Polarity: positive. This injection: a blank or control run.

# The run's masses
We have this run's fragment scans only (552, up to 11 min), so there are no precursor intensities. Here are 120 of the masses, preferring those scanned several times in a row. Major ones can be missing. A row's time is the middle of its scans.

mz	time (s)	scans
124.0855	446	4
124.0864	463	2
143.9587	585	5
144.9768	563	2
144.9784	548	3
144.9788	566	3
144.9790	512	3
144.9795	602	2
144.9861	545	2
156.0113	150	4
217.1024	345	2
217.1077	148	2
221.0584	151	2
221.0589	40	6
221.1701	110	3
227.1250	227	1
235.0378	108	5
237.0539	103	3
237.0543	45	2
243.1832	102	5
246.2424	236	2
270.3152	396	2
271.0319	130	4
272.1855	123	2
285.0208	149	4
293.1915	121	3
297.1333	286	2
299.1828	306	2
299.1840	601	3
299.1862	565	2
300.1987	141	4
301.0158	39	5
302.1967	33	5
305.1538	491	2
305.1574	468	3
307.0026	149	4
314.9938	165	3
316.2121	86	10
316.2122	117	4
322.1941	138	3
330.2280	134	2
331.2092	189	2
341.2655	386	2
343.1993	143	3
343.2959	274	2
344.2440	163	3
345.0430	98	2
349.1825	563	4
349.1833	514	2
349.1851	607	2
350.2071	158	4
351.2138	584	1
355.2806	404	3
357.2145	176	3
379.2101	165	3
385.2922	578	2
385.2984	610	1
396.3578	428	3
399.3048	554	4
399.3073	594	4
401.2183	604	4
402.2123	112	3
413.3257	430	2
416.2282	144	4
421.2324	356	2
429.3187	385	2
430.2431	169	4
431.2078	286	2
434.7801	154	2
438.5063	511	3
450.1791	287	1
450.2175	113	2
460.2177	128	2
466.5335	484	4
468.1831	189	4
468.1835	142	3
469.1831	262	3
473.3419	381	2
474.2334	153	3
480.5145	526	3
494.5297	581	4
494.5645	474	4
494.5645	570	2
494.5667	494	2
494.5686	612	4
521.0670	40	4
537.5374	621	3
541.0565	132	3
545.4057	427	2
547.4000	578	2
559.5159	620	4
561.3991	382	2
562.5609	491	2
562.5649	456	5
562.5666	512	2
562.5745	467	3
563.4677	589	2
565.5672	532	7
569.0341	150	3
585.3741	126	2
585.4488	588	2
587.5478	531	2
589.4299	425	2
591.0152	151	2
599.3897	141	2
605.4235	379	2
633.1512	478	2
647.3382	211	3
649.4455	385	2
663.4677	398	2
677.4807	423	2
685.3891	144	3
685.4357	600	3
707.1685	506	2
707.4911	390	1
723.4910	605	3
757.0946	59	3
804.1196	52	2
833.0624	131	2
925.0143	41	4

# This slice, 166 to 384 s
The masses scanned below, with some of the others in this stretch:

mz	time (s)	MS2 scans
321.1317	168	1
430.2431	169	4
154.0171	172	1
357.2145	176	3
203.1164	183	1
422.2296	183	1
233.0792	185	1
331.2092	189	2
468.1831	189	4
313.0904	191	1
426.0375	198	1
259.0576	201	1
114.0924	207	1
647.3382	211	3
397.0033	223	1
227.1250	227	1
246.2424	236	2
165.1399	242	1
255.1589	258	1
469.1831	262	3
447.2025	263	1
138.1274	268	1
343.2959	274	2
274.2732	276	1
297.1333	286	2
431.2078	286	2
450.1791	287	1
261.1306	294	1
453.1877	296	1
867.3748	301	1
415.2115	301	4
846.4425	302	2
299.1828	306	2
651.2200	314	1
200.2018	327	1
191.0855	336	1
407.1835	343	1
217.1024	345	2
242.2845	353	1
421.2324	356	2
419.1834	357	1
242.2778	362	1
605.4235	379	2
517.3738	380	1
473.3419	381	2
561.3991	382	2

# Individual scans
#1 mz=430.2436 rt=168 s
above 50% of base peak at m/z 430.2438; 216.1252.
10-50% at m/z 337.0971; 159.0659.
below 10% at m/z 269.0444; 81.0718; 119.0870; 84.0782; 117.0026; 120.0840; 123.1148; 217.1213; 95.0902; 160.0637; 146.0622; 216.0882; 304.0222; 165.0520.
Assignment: Ion formula C21H36NO8+; adduct and structure open. This scan alone may not settle the call.

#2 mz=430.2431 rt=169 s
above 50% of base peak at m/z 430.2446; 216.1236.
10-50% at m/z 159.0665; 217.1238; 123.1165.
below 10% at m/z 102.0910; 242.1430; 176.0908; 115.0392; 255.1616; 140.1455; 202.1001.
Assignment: Best ion formula, uncertain: C21H36NO8+. This spectrum alone may not be enough to confirm it.
Annotated peaks: 115.0392 C5H7O3+ | 123.1165 C9H15+ | 176.0908 C7H14NO4+ | 216.1236 C10H18NO4+ | 430.2446 precursor

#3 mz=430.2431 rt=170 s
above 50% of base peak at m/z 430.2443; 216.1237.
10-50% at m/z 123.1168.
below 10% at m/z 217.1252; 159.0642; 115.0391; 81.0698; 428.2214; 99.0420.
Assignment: Not annotated.

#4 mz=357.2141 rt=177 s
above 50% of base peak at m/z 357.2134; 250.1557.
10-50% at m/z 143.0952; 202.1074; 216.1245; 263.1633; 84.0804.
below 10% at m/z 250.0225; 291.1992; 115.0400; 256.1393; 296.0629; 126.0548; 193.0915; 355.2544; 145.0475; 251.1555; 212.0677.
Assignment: Unknown.

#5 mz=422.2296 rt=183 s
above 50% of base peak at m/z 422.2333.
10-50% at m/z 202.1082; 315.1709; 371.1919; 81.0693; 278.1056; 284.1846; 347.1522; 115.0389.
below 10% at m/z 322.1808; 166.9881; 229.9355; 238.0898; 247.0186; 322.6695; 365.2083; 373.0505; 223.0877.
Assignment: Not annotated.

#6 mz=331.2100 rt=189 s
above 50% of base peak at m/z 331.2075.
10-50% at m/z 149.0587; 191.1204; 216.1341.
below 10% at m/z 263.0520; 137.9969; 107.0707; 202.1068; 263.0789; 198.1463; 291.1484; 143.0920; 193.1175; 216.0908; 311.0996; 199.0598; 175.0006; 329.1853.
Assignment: No confident match or formula.

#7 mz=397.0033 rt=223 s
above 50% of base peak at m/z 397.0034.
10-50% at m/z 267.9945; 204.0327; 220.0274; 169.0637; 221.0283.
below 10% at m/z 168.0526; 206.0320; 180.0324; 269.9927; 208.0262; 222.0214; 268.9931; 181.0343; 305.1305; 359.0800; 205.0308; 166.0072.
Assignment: Best ion formula, uncertain: C14H11Cl2N6O2S+.
Annotated peaks: 166.0072 C6H4N3OS+ | 180.0324 C8H7ClN3+ | 208.0262 C9H7ClN3O+ | 267.9945 C10H7ClN3O2S+ | 269.9927 C9H6Cl2N5O+ | 397.0034 precursor

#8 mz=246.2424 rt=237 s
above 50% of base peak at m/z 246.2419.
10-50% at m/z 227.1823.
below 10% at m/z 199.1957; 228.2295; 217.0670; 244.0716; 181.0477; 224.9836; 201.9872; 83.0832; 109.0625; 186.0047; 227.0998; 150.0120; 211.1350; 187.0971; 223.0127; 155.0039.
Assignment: Best ion formula, uncertain: C14H32NO2+. This scan alone may not settle the call.

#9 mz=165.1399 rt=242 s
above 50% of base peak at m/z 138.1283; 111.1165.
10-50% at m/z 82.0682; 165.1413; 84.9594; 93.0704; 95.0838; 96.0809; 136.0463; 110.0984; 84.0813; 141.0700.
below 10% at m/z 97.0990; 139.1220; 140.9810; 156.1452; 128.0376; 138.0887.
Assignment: Mass differences fit HCN to 138.1283.

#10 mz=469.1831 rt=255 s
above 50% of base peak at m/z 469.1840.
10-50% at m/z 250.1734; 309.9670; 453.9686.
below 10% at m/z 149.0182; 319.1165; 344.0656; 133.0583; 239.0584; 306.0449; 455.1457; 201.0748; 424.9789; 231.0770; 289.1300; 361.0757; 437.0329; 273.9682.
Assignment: Best ion formula, uncertain: C24H30NaO8+. This scan alone may not settle the call.

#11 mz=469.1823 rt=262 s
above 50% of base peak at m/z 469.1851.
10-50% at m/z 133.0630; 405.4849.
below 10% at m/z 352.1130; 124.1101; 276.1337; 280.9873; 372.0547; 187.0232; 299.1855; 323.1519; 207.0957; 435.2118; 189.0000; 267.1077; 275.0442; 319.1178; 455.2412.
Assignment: Best ion formula, uncertain: C25H26N4NaO4+. Another ion of the same compound would help confirm this.
Annotated peaks: 124.1101 C6H15NNa+ | 187.0232 C6H4N4NaO2+ | 267.1077 C11H15N4O4+ | 276.1337 C14H18N3O3+ | 299.1855 C17H23N4O+ | 319.1178 C18H15N4O2+ | 323.1519 C21H20N2Na+ | 352.1130 C16H17N4NaO4+• | 469.1851 precursor

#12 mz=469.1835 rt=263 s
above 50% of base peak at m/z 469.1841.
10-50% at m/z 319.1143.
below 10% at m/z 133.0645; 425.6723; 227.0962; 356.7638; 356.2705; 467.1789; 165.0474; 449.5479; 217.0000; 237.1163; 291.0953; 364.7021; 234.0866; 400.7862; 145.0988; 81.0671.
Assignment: Best ion formula, uncertain: C24H30NaO8+.

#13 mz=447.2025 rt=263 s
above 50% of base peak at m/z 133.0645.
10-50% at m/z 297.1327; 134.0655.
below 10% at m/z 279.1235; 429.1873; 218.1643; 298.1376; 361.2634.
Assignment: Ion C25H27N4O4+, likely [M+H]+ of C25H26N4O4; structure open.
Annotated peaks: 133.0645 C9H9O+ | 218.1643 C13H20N3+ | 279.1235 C16H15N4O+ | 297.1327 C16H17N4O2+

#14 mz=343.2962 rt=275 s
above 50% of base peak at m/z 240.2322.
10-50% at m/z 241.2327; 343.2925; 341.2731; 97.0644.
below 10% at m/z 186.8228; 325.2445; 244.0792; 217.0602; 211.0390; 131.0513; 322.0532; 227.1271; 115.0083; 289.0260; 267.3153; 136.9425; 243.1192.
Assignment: Best ion formula, uncertain: C19H39N2O3+. Class: Carboxylic acids and derivatives.
Annotated peaks: 97.0644 C6H9O+ | 240.2322 C15H30NO+ | 343.2925 precursor

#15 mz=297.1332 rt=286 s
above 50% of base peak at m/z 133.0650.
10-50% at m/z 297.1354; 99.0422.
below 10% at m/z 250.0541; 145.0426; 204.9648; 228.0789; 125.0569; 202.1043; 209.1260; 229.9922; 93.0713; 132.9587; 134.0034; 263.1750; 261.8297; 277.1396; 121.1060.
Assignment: Best ion formula, uncertain: C15H21O6+. This scan alone may not settle the call.
Annotated peaks: 133.0650 C9H9O+ | 297.1354 precursor

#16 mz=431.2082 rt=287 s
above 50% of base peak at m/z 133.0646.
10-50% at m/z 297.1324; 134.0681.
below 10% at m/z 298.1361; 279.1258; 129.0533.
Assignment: Best ion formula, uncertain: C24H31O7+. This scan alone may not settle the call.
Annotated peaks: 133.0646 C9H9O+ | 297.1324 C15H21O6+

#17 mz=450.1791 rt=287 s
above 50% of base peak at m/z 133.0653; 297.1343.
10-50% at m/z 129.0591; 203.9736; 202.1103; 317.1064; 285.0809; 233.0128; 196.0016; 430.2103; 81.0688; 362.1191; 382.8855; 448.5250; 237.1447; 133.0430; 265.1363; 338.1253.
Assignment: Not annotated.

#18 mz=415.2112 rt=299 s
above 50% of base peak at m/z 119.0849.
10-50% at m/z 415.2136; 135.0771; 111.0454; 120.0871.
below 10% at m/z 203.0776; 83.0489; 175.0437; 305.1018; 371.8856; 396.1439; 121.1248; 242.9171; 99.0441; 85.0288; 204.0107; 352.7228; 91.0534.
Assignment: Ion C24H31O6+, likely [M+H]+ of C24H30O6; structure open.
Annotated peaks: 83.0489 C5H7O+ | 85.0288 C4H5O2+ | 91.0534 C7H7+ | 99.0441 C5H7O2+ | 119.0849 C9H11+ | 305.1018 C16H17O6+ | 415.2136 precursor

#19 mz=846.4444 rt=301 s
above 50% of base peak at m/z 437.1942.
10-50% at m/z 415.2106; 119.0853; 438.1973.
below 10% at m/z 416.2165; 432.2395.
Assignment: Elutes with scan 18, and the two masses fit one molecule, C24H30O6, as [M+H]+ there and [2M+NH4]+ here. The ion is then C48H64NO12+.
Annotated peaks: 119.0853 C9H11+ | 415.2106 C24H31O6+ | 437.1942 C26H29O6+

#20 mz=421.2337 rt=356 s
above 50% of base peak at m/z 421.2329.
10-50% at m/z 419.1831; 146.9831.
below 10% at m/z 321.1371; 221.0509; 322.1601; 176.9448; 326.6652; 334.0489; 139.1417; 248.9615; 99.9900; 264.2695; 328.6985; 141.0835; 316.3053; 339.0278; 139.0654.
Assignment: Best ion formula, uncertain: C18H39NaO7P+.

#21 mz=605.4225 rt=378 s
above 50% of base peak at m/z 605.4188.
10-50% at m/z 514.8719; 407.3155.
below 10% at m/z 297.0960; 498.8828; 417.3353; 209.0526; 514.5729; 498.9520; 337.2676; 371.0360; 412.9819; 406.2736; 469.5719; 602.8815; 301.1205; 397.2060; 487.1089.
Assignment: Best ion formula, uncertain: C30H62NaO10+. This scan alone may not settle the call.

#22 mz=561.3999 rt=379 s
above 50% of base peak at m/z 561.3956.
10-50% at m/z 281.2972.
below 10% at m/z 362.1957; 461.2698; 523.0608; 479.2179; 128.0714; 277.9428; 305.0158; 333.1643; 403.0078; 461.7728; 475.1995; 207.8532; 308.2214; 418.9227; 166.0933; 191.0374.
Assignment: Best ion formula, uncertain: C28H58NaO9+. This scan alone may not settle the call.

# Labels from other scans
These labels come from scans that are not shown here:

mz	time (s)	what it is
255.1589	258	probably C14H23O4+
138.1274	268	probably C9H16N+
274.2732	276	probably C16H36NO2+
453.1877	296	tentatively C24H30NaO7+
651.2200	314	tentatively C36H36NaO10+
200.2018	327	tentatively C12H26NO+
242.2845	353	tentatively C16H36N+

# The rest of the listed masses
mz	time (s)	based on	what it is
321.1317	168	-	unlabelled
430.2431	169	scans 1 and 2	probably C21H36NO8+
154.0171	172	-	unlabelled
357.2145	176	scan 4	unlabelled
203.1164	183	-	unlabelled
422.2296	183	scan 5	unlabelled
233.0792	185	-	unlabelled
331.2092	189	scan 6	unlabelled
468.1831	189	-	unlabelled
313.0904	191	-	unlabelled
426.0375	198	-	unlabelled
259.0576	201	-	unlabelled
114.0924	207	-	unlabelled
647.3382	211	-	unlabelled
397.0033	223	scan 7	tentatively C14H11Cl2N6O2S+
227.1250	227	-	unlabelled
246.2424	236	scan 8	tentatively C14H32NO2+
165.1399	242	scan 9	unlabelled
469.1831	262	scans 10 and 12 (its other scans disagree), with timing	tentatively C24H30NaO8+, though it may just be [M+Na]+ of the molecule that gives 447.2025 (C25H26N4O4)
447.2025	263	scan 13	probably C25H26N4O4 [M+H]+
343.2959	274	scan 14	tentatively C19H39N2O3+
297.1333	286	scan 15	tentatively C15H21O6+
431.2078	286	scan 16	tentatively C24H31O7+
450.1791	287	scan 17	unlabelled
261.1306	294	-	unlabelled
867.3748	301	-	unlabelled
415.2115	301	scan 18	probably C24H30O6 [M+H]+
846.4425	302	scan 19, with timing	probably [2M+NH4]+ of the molecule that gives 415.2115 (C24H30O6)
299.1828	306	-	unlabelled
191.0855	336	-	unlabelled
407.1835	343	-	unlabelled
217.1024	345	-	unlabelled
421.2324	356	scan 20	tentatively C18H39NaO7P+
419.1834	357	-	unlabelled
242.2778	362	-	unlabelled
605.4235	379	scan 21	tentatively C30H62NaO10+
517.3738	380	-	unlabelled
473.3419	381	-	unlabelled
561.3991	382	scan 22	tentatively C28H58NaO9+

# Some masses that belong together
- At 301 s, 2 masses probably come from one molecule, C24H30O6: 415.2115 [M+H]+ and 846.4425 [2M+NH4]+.